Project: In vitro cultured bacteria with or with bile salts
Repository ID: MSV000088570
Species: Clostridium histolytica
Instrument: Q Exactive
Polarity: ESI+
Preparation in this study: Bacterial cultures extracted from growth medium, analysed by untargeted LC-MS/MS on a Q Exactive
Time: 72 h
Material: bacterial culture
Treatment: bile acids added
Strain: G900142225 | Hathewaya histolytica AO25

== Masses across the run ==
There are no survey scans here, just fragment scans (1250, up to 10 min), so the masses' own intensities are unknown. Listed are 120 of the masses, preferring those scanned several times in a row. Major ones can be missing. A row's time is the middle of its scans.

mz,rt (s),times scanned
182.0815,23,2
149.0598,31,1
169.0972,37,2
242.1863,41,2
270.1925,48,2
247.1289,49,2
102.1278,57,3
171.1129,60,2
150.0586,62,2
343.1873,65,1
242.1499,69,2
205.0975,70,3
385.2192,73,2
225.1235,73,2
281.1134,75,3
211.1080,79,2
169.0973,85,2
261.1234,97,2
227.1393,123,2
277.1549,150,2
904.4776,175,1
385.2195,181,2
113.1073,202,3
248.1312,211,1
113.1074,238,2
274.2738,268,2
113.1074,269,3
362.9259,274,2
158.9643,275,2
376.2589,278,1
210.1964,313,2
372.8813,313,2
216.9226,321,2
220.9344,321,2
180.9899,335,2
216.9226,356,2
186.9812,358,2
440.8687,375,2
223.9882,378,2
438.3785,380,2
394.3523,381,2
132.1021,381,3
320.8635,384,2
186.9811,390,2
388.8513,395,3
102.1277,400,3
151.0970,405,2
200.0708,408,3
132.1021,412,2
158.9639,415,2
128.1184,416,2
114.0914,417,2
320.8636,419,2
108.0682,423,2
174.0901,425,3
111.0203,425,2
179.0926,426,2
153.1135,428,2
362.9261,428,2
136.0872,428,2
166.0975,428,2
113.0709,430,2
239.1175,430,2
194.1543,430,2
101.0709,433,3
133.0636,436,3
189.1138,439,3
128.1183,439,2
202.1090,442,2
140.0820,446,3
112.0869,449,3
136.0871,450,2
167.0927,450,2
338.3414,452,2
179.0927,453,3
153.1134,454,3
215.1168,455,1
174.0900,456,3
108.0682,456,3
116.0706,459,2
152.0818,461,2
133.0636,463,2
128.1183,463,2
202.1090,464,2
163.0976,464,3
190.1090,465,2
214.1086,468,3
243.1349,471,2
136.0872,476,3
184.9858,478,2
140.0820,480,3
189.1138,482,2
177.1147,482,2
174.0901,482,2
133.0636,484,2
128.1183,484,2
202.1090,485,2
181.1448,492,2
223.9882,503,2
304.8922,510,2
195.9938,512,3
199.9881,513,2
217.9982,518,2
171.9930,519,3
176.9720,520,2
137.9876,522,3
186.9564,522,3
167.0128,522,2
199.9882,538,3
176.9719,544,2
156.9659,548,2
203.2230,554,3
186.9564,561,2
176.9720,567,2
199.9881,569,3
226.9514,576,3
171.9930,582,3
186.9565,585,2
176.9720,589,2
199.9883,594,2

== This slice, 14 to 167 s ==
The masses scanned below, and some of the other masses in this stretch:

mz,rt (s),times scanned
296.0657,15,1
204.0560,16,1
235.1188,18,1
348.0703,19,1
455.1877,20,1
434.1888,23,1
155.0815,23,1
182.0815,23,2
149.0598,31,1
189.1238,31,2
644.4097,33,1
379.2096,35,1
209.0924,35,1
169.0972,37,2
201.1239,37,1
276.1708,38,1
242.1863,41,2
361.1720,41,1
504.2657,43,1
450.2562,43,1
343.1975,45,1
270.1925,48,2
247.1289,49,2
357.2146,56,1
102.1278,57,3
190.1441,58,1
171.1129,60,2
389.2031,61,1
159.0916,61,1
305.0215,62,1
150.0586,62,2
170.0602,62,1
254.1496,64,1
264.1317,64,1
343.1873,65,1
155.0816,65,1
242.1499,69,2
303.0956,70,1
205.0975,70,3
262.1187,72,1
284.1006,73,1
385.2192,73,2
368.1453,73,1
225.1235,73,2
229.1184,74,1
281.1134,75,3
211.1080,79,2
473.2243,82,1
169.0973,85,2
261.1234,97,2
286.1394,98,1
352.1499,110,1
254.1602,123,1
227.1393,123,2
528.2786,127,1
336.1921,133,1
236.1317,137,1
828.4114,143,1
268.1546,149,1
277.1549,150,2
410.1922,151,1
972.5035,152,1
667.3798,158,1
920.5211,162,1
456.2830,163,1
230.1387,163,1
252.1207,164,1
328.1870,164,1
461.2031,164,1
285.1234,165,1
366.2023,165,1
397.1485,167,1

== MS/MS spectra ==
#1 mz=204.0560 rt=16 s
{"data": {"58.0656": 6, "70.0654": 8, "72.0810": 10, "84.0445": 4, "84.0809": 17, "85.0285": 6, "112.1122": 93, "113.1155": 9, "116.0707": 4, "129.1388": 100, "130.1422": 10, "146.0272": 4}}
No formula scored well. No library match.

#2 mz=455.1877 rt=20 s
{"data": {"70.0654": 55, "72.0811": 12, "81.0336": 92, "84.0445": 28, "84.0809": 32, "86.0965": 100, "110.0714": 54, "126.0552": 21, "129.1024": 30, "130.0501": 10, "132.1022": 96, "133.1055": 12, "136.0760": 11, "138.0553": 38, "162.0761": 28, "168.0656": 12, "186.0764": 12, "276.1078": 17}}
[M+H]+ of C17H30N2O12; probably (NAG)(MUR)-None, CC(=O)NC1C(OC2C(CO)OC(O)C(N)C2OC(C)C(=O)O)OC(CO)C(O)C1O or a near isomer. Class: Organooxygen compounds. This scan alone may not settle the call.
Assigned peaks:
276.1078 C11H18NO7+
186.0764 C8H12NO4+
168.0656 C8H10NO3+
162.0761 C6H12NO4+
138.0553 C7H8NO2+
136.0760 C8H10NO+
132.1022 C6H14NO2+
130.0501 C5H8NO3+
129.1024 C6H13N2O+
126.0552 C6H8NO2+
86.0965 C5H12N+
84.0809 C5H10N+
84.0445 C4H6NO+
81.0336 C5H5O+
72.0811 C4H10N+
70.0654 C4H8N+

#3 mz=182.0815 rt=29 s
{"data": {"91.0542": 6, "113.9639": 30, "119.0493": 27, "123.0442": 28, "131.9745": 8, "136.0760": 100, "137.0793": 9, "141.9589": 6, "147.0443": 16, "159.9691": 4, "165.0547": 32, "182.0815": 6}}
C9H11NO3, seen as [M+H]+; assigned to Tyrosine, NC(Cc1ccc(O)cc1)C(=O)O. Class: Carboxylic acids and derivatives.
Chance of each structure for C9H11NO3 [M+H]+:
91% Tyrosine, NC(Cc1ccc(O)cc1)C(=O)O
9% other
Assigned peaks:
182.0815 C9H12NO3+ precursor
165.0547 C9H9O3+
147.0443 C9H7O2+
136.0760 C8H10NO+ tyrosine immonium
123.0442 C7H7O2+
119.0493 C8H7O+
91.0542 C7H7+ benzyl/tropylium

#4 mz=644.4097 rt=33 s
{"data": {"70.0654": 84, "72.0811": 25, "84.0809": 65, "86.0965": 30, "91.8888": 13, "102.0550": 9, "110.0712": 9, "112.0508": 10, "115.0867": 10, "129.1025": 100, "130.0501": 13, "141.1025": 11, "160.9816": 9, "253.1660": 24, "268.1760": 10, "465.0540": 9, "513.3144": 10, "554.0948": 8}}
Small ions: 141.1025 C7H13N2O+, 130.0501 C5H8NO3+, 129.1025 C6H13N2O+, 115.0867 C5H11N2O+, 110.0712 C5H8N3+, 102.0550 C4H8NO2+, 86.0965 C5H12N+, 84.0809 C5H10N+, 72.0811 C4H10N+, 70.0654 C4H8N+. No formula scored well. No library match.

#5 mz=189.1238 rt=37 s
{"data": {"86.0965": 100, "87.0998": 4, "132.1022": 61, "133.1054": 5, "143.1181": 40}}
C8H17N2O3+; most likely C8H16N2O3 as [M+H]+. No structure assigned. Class: Carboxylic acids and derivatives.
Chance of each structure for C8H16N2O3 [M+H]+:
15% Gly-Ile, CCC(C)C(NC(=O)CN)C(=O)O
12% Gly-Leu, CC(C)CC(NC(=O)CN)C(=O)O
73% other
Assigned peaks:
143.1181 C7H15N2O+
132.1022 C6H14NO2+
86.0965 C5H12N+

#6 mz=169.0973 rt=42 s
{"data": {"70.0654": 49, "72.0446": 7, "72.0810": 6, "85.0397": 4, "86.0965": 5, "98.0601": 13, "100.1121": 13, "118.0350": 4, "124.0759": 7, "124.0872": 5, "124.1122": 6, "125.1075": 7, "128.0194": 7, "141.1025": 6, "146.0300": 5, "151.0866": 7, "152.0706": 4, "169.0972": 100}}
Ion formula C8H13N2O2+; adduct and structure open. Class: Carboxylic acids and derivatives. Possibly formed in the source.
Assigned peaks:
169.0972 C8H13N2O2+ precursor
152.0706 C8H10NO2+
151.0866 C8H11N2O+
141.1025 C7H13N2O+
125.1075 C7H13N2+
124.0759 C7H10NO+
98.0601 C5H8NO+
86.0965 C5H12N+
85.0397 C3H5N2O+
72.0810 C4H10N+
72.0446 C3H6NO+
70.0654 C4H8N+

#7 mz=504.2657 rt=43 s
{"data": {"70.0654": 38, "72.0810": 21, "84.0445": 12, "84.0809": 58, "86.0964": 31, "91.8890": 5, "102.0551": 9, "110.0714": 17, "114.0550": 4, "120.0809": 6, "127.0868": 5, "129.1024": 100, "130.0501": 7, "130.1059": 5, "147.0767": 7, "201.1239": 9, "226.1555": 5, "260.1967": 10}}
C21H38N5O9+; most likely C21H37N5O9 as [M+H]+. No structure assigned.
Assigned peaks:
260.1967 C12H26N3O3+
226.1555 C11H20N3O2+
201.1239 C9H17N2O3+
147.0767 C5H11N2O3+
130.0501 C5H8NO3+
129.1024 C6H13N2O+
127.0868 C6H11N2O+
120.0809 C8H10N+
114.0550 C5H8NO2+
110.0714 C5H8N3+
102.0551 C4H8NO2+
86.0964 C5H12N+
84.0809 C5H10N+
84.0445 C4H6NO+
72.0810 C4H10N+
70.0654 C4H8N+

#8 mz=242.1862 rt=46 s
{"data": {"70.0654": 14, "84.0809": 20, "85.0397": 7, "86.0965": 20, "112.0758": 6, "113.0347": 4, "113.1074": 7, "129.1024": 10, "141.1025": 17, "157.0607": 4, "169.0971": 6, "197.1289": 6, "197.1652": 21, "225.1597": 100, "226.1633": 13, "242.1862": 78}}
C12H24N3O2+; most likely C12H23N3O2 as [M+H]+. No structure assigned.
Chance of each structure for C12H23N3O2 [M+H]+:
40% 3-(4-aminobutyl)-6-(2-methylpropyl)piperazine-2,5-dione, CC(C)CC1NC(=O)C(CCCCN)NC1=O
10% 3-(4-aminobutyl)-6-[(2S)-butan-2-yl]piperazine-2,5-dione, CCC(C)C1NC(=O)C(CCCCN)NC1=O (in silico)
50% other
Assigned peaks:
242.1862 C12H24N3O2+ precursor
225.1597 C12H21N2O2+
197.1652 C11H21N2O+
197.1289 C10H17N2O2+
169.0971 C8H13N2O2+
141.1025 C7H13N2O+
129.1024 C6H13N2O+
113.1074 C6H13N2+
113.0347 C4H5N2O2+
112.0758 C6H10NO+
86.0965 C5H12N+
85.0397 C3H5N2O+
84.0809 C5H10N+
70.0654 C4H8N+

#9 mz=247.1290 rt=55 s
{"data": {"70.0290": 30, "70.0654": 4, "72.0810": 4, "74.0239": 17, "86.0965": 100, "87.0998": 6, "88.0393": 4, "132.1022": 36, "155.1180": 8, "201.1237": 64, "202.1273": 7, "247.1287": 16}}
C10H19N2O5+; most likely C10H18N2O5 as [M+H]+. No structure assigned.
Chance of each structure for C10H18N2O5 [M+H]+:
43% beta-Aspartylleucine, CC(C)CC(NC(=O)CC(N)C(=O)O)C(=O)O
3% Asp-Ile, CCC(C)C(NC(=O)C(N)CC(=O)O)C(=O)O
54% other
Assigned peaks:
247.1287 C10H19N2O5+ precursor
201.1237 C9H17N2O3+
155.1180 C8H15N2O+
132.1022 C6H14NO2+
88.0393 C3H6NO2+
86.0965 C5H12N+
74.0239 C2H4NO2+
72.0810 C4H10N+
70.0654 C4H8N+
70.0290 C3H4NO+

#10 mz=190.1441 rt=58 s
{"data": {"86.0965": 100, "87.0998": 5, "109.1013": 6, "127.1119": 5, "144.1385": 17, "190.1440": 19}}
C9H20NO3+; most likely C9H19NO3 as [M+H]+. No structure assigned. Class: Carboxylic acids and derivatives.
Chance of each structure for C9H19NO3 [M+H]+:
15% CCC(C)C(NC(C)CO)C(=O)O
9% CC(C)CC(NC(C)CO)C(=O)O
76% other
Assigned peaks:
190.1440 C9H20NO3+ precursor
144.1385 C8H18NO+
127.1119 C8H15O+
109.1013 C8H13+
86.0965 C5H12N+

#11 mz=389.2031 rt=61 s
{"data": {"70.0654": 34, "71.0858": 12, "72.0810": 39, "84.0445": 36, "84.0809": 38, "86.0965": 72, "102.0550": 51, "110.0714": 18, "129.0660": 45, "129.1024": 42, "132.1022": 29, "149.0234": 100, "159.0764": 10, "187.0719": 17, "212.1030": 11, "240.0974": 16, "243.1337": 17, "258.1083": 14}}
C16H29N4O7+; most likely C16H28N4O7 as [M+H]+. No structure assigned.
Assigned peaks:
258.1083 C10H16N3O5+
243.1337 C11H19N2O4+
240.0974 C10H14N3O4+
212.1030 C9H14N3O3+
187.0719 C7H11N2O4+
159.0764 C6H11N2O3+
149.0234 C8H5O3+
132.1022 C6H14NO2+
129.1024 C6H13N2O+
129.0660 C5H9N2O2+
110.0714 C5H8N3+
102.0550 C4H8NO2+
86.0965 C5H12N+
84.0809 C5H10N+
84.0445 C4H6NO+
72.0810 C4H10N+
71.0858 C5H11+
70.0654 C4H8N+

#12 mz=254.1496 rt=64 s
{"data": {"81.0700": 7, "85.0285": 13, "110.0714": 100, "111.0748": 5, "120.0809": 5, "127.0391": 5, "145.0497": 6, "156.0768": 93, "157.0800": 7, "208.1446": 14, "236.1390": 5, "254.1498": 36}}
Level 2: C12H19N3O3 | [M+H]+ | CCCCCC(=O)NC(Cc1c[nH]cn1)C(=O)O Could also be His-C6:0 (CCCCCC(=O)NC(Cc1ncc[nH]1)C(=O)O).
Assigned peaks:
254.1498 C12H20N3O3+ precursor
236.1390 C12H18N3O2+
208.1446 C11H18N3O+
156.0768 C6H10N3O2+
120.0809 C8H10N+
110.0714 C5H8N3+
81.0700 C6H9+

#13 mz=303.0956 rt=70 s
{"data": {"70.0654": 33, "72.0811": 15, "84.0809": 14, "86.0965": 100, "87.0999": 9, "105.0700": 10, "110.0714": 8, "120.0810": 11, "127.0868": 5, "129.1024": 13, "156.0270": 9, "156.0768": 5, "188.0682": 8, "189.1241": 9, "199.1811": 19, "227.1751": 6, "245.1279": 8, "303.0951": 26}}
C13H16N2NaO5+; most likely C13H16N2O5 as [M+Na]+. No structure assigned.
Chance of each structure for C13H16N2O5 [M+Na]+:
14% Asp-Phe, NC(CC(=O)O)C(=O)NC(Cc1ccccc1)C(=O)O
4% H-phe-asp-oh, NC(Cc1ccccc1)C(=O)NC(CC(=O)O)C(=O)O
82% other
Assigned peaks:
303.0951 C13H16N2NaO5+ precursor
188.0682 C9H11NNaO2+
156.0270 C4H7NNaO4+
129.1024 C6H13N2O+
127.0868 C6H11N2O+
120.0810 C8H10N+
105.0700 C8H9+
86.0965 C5H12N+
84.0809 C5H10N+
72.0811 C4H10N+
70.0654 C4H8N+

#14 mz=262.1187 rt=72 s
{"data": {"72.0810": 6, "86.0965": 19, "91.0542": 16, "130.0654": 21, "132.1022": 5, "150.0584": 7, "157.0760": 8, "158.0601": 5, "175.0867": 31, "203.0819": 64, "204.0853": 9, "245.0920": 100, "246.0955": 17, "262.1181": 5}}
Ion formula C13H16N3O3+; adduct and structure open.
Chance of each structure for C13H15N3O3 [M+H]+:
11% Trp-gly, NC(Cc1c[nH]c2ccccc12)C(=O)NCC(=O)O
89% other
Assigned peaks:
262.1181 C13H16N3O3+ precursor
245.0920 C13H13N2O3+
203.0819 C11H11N2O2+
175.0867 C10H11N2O+
158.0601 C10H8NO+
157.0760 C10H9N2+
130.0654 C9H8N+
91.0542 C7H7+
86.0965 C5H12N+
72.0810 C4H10N+

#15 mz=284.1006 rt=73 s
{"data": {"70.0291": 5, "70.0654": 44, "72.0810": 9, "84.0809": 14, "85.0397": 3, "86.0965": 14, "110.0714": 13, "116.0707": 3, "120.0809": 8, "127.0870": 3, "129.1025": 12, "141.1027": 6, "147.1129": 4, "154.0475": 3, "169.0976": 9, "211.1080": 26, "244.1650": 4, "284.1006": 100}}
Ion formula C13H15N3NaO3+; adduct and structure open. This ion alone may not settle the call.
Assigned peaks:
284.1006 C13H15N3NaO3+ precursor
169.0976 C8H13N2O2+
154.0475 C5H9NNaO3+
141.1027 C7H13N2O+
127.0870 C6H11N2O+
120.0809 C8H10N+
116.0707 C5H10NO2+
110.0714 C5H8N3+
86.0965 C5H12N+
85.0397 C3H5N2O+
84.0809 C5H10N+
72.0810 C4H10N+
70.0654 C4H8N+
70.0291 C3H4NO+

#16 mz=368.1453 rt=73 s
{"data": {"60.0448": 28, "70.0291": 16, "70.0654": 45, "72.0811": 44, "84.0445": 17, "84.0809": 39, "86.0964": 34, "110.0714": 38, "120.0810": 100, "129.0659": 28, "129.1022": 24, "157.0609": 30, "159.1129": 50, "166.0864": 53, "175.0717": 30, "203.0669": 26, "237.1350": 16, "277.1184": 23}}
[M+H]+ of C16H21N3O7; a weak lead is Ser-Asp-Phe, NC(CO)C(=O)NC(CC(=O)O)C(=O)NC(Cc1ccccc1)C(=O)O or something close to it. This scan alone may not settle the call.
Chance of each structure for C16H21N3O7 [M+H]+:
28% Ser-Asp-Phe, NC(CO)C(=O)NC(CC(=O)O)C(=O)NC(Cc1ccccc1)C(=O)O
72% other
Assigned peaks:
277.1184 C14H17N2O4+
237.1350 C13H19NO3+•
203.0669 C7H11N2O5+
175.0717 C6H11N2O4+
166.0864 C9H12NO2+
159.1129 C7H15N2O2+
157.0609 C6H9N2O3+
129.1022 C6H13N2O+
129.0659 C5H9N2O2+
120.0810 C8H10N+
110.0714 C5H8N3+
86.0964 C5H12N+
84.0809 C5H10N+
84.0445 C4H6NO+
72.0811 C4H10N+
70.0654 C4H8N+
70.0291 C3H4NO+
60.0448 C2H6NO+

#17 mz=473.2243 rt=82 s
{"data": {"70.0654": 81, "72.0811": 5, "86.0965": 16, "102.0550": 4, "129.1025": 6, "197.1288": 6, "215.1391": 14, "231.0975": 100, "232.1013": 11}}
Ion formula C20H33N4O9+; adduct and structure open. Class: Polypeptides.
Assigned peaks:
231.0975 C9H15N2O5+
215.1391 C10H19N2O3+
197.1288 C10H17N2O2+
129.1025 C6H13N2O+
102.0550 C4H8NO2+
86.0965 C5H12N+
72.0811 C4H10N+
70.0654 C4H8N+

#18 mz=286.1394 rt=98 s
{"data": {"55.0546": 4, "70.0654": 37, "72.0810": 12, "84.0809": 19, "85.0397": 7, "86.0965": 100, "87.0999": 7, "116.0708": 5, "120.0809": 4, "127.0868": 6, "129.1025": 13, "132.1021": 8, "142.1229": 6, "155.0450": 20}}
Ion formula C12H20N3O5+; adduct and structure open.
Assigned peaks:
155.0450 C6H7N2O3+
142.1229 C8H16NO+
132.1021 C6H14NO2+
129.1025 C6H13N2O+
127.0868 C6H11N2O+
120.0809 C8H10N+
116.0708 C5H10NO2+
86.0965 C5H12N+
85.0397 C3H5N2O+
84.0809 C5H10N+
72.0810 C4H10N+
70.0654 C4H8N+
55.0546 C4H7+

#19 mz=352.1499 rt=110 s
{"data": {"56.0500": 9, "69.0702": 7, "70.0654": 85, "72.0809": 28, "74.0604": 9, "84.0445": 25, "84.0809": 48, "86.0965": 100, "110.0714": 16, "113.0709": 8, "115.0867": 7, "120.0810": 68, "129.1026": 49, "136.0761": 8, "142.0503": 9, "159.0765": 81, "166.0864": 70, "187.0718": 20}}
C16H22N3O6+; most likely C16H21N3O6 as [M+H]+. No structure assigned.
Chance of each structure for C16H21N3O6 [M+H]+:
10% Gly-Glu-Phe, NCC(=O)NC(CCC(=O)O)C(=O)NC(Cc1ccccc1)C(=O)O
4% Glu-Gly-Phe, NC(CCC(=O)O)C(=O)NCC(=O)NC(Cc1ccccc1)C(=O)O
86% other
Assigned peaks:
187.0718 C7H11N2O4+
166.0864 C9H12NO2+
159.0765 C6H11N2O3+
142.0503 C6H8NO3+
136.0761 C8H10NO+
129.1026 C6H13N2O+
120.0810 C8H10N+
115.0867 C5H11N2O+
113.0709 C5H9N2O+
110.0714 C5H8N3+
86.0965 C5H12N+
84.0809 C5H10N+
84.0445 C4H6NO+
74.0604 C3H8NO+
72.0809 C4H10N+
70.0654 C4H8N+
69.0702 C5H9+
56.0500 C3H6N+

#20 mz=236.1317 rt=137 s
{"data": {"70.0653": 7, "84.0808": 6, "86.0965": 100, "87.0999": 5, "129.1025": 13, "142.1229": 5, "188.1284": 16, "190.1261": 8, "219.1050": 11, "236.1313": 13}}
C10H22NO3S+; most likely C10H21NO3S as [M+H]+. No structure assigned. Class: Carboxylic acids and derivatives.
Assigned peaks:
236.1313 C10H22NO3S+ precursor
219.1050 C10H19O3S+
190.1261 C9H20NOS+
188.1284 C9H18NO3+
142.1229 C8H16NO+
86.0965 C5H12N+
84.0808 C5H10N+
70.0653 C4H8N+

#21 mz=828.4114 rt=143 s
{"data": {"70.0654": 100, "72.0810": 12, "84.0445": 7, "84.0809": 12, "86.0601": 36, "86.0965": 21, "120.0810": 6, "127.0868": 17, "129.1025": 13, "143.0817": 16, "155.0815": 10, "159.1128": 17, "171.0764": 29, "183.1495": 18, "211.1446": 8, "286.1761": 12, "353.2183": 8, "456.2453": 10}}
Best ion formula, uncertain: C35H58N9O14+. This ion alone may not settle the call.
Assigned peaks:
286.1761 C13H24N3O4+
211.1446 C11H19N2O2+
183.1495 C10H19N2O+
171.0764 C7H11N2O3+
159.1128 C7H15N2O2+
155.0815 C7H11N2O2+
143.0817 C6H11N2O2+
129.1025 C6H13N2O+
127.0868 C6H11N2O+
120.0810 C8H10N+
86.0965 C5H12N+
86.0601 C4H8NO+
84.0809 C5H10N+
84.0445 C4H6NO+
72.0810 C4H10N+
70.0654 C4H8N+

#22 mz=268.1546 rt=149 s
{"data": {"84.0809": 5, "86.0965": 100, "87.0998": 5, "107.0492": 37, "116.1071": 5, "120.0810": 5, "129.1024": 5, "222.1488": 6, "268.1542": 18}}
Ion formula C14H22NO4+; adduct and structure open.
Assigned peaks:
268.1542 C14H22NO4+ precursor
222.1488 C13H20NO2+
120.0810 C8H10N+
116.1071 C6H14NO+
107.0492 C7H7O+
86.0965 C5H12N+
84.0809 C5H10N+

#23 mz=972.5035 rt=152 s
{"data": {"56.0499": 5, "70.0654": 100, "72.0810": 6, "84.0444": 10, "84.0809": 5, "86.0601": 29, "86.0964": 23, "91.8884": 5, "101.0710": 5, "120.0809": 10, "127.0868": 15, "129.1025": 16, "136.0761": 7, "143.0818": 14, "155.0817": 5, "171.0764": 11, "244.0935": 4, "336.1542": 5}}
Small ions: 171.0764 C7H11N2O3+, 155.0817 C7H11N2O2+, 143.0818 C6H11N2O2+, 136.0761 C8H10NO+, 129.1025 C6H13N2O+, 127.0868 C6H11N2O+, 120.0809 C8H10N+, 86.0964 C5H12N+, 86.0601 C4H8NO+, 84.0809 C5H10N+, 84.0444 C4H6NO+, 72.0810 C4H10N+, 70.0654 C4H8N+. No formula scored well. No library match.

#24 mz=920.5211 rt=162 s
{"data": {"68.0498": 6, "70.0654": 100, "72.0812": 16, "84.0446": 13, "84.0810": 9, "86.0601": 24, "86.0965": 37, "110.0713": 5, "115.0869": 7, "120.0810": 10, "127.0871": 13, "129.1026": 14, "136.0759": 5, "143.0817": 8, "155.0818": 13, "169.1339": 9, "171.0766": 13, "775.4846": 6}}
Small ions: 171.0766 C7H11N2O3+, 169.1339 C9H17N2O+, 155.0818 C7H11N2O2+, 143.0817 C6H11N2O2+, 136.0759 C8H10NO+, 129.1026 C6H13N2O+, 127.0871 C6H11N2O+, 120.0810 C8H10N+, 115.0869 C5H11N2O+, 86.0965 C5H12N+, 86.0601 C4H8NO+, 84.0810 C5H10N+, 84.0446 C4H6NO+, 72.0812 C4H10N+, 70.0654 C4H8N+, 68.0498 C4H6N+. No formula scored well. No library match.

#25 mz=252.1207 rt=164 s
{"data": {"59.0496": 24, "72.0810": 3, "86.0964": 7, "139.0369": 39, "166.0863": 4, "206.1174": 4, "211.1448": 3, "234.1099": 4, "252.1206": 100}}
C11H19NNaO4+; most likely C11H19NO4 as [M+Na]+. No structure assigned. Class: Carboxylic acids and derivatives.
Assigned peaks:
252.1206 C11H19NNaO4+ precursor
234.1099 C11H17NNaO3+
166.0863 C9H12NO2+
139.0369 C5H8NaO3+
86.0964 C5H12N+
72.0810 C4H10N+
59.0496 C3H7O+

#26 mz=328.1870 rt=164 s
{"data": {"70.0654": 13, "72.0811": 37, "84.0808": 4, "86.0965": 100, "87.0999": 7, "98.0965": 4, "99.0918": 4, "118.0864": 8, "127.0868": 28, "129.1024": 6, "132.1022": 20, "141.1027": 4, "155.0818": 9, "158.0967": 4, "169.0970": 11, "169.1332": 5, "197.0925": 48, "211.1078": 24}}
C15H26N3O5+; most likely C15H25N3O5 as [M+H]+. No structure assigned.
Assigned peaks:
211.1078 C10H15N2O3+
197.0925 C9H13N2O3+
169.1332 C9H17N2O+
169.0970 C8H13N2O2+
158.0967 C11H12N+
155.0818 C7H11N2O2+
141.1027 C7H13N2O+
132.1022 C6H14NO2+
129.1024 C6H13N2O+
127.0868 C6H11N2O+
118.0864 C5H12NO2+
99.0918 C5H11N2+
98.0965 C6H12N+
86.0965 C5H12N+
84.0808 C5H10N+
72.0811 C4H10N+
70.0654 C4H8N+

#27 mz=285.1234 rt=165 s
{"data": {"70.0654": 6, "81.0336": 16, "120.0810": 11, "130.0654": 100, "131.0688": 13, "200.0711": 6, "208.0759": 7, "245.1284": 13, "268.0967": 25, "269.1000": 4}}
C16H17N2O3+; most likely C16H16N2O3 as [M+H]+. No structure assigned.
Assigned peaks:
268.0967 C16H14NO3+
208.0759 C14H10NO+
200.0711 C12H10NO2+
130.0654 C9H8N+
120.0810 C8H10N+
81.0336 C5H5O+
70.0654 C4H8N+

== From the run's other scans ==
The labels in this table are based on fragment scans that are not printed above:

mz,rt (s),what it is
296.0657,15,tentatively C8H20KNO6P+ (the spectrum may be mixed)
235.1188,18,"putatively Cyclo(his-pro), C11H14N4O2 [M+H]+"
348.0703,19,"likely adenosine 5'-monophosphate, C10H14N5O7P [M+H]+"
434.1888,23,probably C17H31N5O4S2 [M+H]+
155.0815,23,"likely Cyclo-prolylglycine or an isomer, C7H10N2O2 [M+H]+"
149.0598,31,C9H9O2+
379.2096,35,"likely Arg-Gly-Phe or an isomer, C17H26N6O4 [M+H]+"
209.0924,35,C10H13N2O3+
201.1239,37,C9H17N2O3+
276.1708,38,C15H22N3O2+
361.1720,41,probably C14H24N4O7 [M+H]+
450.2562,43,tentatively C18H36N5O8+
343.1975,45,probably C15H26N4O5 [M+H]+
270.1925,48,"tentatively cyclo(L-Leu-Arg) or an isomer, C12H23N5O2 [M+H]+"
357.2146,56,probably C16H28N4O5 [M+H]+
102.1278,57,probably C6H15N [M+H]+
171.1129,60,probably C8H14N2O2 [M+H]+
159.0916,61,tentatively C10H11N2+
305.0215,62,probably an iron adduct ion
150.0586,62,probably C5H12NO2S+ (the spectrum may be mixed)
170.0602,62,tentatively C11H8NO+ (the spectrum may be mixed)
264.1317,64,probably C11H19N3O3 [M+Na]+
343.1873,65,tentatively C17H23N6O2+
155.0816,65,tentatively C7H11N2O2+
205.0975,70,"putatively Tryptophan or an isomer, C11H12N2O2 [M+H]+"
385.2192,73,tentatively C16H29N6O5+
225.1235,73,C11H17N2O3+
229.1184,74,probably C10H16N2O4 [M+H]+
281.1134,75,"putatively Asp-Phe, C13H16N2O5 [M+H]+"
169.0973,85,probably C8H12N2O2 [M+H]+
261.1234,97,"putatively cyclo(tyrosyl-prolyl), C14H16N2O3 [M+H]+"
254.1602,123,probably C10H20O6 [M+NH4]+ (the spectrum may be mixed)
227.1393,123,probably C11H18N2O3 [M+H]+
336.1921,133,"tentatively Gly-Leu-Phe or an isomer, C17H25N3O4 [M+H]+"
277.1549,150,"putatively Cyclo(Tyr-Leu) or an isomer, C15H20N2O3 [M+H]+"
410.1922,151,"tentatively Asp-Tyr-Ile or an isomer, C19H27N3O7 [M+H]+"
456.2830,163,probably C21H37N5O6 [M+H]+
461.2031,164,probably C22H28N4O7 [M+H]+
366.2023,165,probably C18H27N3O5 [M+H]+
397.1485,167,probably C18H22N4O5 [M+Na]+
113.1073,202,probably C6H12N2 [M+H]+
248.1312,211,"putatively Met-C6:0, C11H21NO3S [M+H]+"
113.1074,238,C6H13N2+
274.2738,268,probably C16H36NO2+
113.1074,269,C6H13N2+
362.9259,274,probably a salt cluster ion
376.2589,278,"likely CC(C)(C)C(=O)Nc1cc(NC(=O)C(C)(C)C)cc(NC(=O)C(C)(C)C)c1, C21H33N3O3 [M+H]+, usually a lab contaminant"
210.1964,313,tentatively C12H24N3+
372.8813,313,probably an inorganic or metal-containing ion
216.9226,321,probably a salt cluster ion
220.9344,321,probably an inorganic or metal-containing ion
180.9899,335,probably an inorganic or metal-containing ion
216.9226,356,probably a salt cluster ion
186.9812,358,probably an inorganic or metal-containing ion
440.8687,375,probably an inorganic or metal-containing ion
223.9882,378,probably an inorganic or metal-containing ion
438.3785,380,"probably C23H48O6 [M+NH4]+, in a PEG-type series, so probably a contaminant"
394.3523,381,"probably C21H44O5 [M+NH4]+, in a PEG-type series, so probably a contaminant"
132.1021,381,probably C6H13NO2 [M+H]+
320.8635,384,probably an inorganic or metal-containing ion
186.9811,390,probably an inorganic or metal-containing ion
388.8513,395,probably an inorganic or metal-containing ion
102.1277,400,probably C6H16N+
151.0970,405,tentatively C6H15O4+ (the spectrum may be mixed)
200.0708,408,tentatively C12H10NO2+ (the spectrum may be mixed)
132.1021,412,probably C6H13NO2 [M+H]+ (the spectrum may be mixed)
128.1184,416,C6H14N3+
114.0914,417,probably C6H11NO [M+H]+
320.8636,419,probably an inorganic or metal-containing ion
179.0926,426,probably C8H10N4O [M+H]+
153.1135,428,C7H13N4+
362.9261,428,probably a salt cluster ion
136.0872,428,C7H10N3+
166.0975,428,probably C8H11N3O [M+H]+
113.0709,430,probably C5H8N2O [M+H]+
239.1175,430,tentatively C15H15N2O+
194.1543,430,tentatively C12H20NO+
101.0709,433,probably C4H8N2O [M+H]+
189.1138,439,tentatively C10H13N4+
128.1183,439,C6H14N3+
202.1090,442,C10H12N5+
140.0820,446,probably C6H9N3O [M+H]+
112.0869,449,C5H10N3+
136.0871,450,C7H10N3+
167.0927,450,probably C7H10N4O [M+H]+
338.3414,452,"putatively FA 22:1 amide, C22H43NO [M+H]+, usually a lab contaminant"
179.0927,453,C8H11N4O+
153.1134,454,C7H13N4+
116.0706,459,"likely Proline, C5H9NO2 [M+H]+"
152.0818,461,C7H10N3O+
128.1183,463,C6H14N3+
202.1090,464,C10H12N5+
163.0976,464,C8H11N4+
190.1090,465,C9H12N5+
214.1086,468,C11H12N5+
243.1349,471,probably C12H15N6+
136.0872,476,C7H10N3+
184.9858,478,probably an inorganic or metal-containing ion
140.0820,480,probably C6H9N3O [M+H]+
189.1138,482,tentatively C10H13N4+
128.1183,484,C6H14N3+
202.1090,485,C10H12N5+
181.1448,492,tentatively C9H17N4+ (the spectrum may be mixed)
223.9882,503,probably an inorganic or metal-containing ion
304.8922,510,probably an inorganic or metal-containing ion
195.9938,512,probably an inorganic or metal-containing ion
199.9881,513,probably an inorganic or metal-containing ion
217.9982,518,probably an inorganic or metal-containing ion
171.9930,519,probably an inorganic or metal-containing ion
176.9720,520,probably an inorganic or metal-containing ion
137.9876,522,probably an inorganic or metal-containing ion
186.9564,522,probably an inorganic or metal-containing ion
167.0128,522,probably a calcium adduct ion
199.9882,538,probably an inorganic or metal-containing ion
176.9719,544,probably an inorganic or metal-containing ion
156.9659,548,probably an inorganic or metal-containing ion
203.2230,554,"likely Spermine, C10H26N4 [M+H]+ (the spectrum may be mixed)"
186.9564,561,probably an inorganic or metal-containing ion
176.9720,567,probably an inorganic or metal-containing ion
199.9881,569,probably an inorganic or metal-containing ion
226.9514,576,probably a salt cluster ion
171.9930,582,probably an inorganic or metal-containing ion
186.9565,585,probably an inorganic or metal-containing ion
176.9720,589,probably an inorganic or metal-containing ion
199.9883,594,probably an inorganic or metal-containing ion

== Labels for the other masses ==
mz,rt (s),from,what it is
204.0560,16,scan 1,not assigned
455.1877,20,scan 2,"likely (NAG)(MUR)-None or an isomer, C17H30N2O12 [M+H]+"
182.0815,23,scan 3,"Tyrosine, C9H11NO3 [M+H]+"
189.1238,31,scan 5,probably C8H16N2O3 [M+H]+
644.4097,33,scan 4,not assigned
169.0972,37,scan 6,C8H13N2O2+
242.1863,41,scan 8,probably C12H23N3O2 [M+H]+
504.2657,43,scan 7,probably C21H37N5O9 [M+H]+
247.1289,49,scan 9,probably C10H18N2O5 [M+H]+
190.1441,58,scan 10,probably C9H19NO3 [M+H]+
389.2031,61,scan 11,probably C16H28N4O7 [M+H]+
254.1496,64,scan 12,"putatively CCCCCC(=O)NC(Cc1c[nH]cn1)C(=O)O or an isomer, C12H19N3O3 [M+H]+"
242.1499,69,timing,probably [M+H]+ of the molecule that gives 264.1317 (C11H19N3O3)
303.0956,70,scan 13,probably C13H16N2O5 [M+Na]+
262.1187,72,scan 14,C13H16N3O3+
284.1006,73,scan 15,probably C13H15N3NaO3+
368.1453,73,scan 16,"tentatively Ser-Asp-Phe or an isomer, C16H21N3O7 [M+H]+"
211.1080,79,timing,probably [M+H-H2O]+ of the molecule that gives 229.1184 (C10H16N2O4)
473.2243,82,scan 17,C20H33N4O9+
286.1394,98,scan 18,C12H20N3O5+
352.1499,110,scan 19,probably C16H21N3O6 [M+H]+
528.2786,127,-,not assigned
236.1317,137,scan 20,probably C10H21NO3S [M+H]+
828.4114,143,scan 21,tentatively C35H58N9O14+
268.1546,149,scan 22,C14H22NO4+
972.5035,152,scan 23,not assigned
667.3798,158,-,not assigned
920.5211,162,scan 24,not assigned
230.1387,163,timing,probably [M+H]+ of the molecule that gives 252.1207 (C11H19NO4)
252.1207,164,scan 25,probably C11H19NO4 [M+Na]+
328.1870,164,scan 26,probably C15H25N3O5 [M+H]+
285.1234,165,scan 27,probably C16H16N2O3 [M+H]+
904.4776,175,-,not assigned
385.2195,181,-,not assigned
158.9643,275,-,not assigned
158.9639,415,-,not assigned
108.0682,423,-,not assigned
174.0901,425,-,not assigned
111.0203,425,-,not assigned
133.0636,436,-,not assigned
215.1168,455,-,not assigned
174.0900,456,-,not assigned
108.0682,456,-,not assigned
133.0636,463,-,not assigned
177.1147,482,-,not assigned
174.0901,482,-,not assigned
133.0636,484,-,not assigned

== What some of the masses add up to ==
- At 64 s, 2 masses probably come from one molecule, C11H19N3O3: 264.1317 [M+Na]+ and 242.1499 [M+H]+.
- At 74 s, 2 masses probably come from one molecule, C10H16N2O4: 229.1184 [M+H]+ and 211.1080 [M+H-H2O]+.
- At 164 s, 2 masses probably come from one molecule, C11H19NO4: 252.1207 [M+Na]+ and 230.1387 [M+H]+.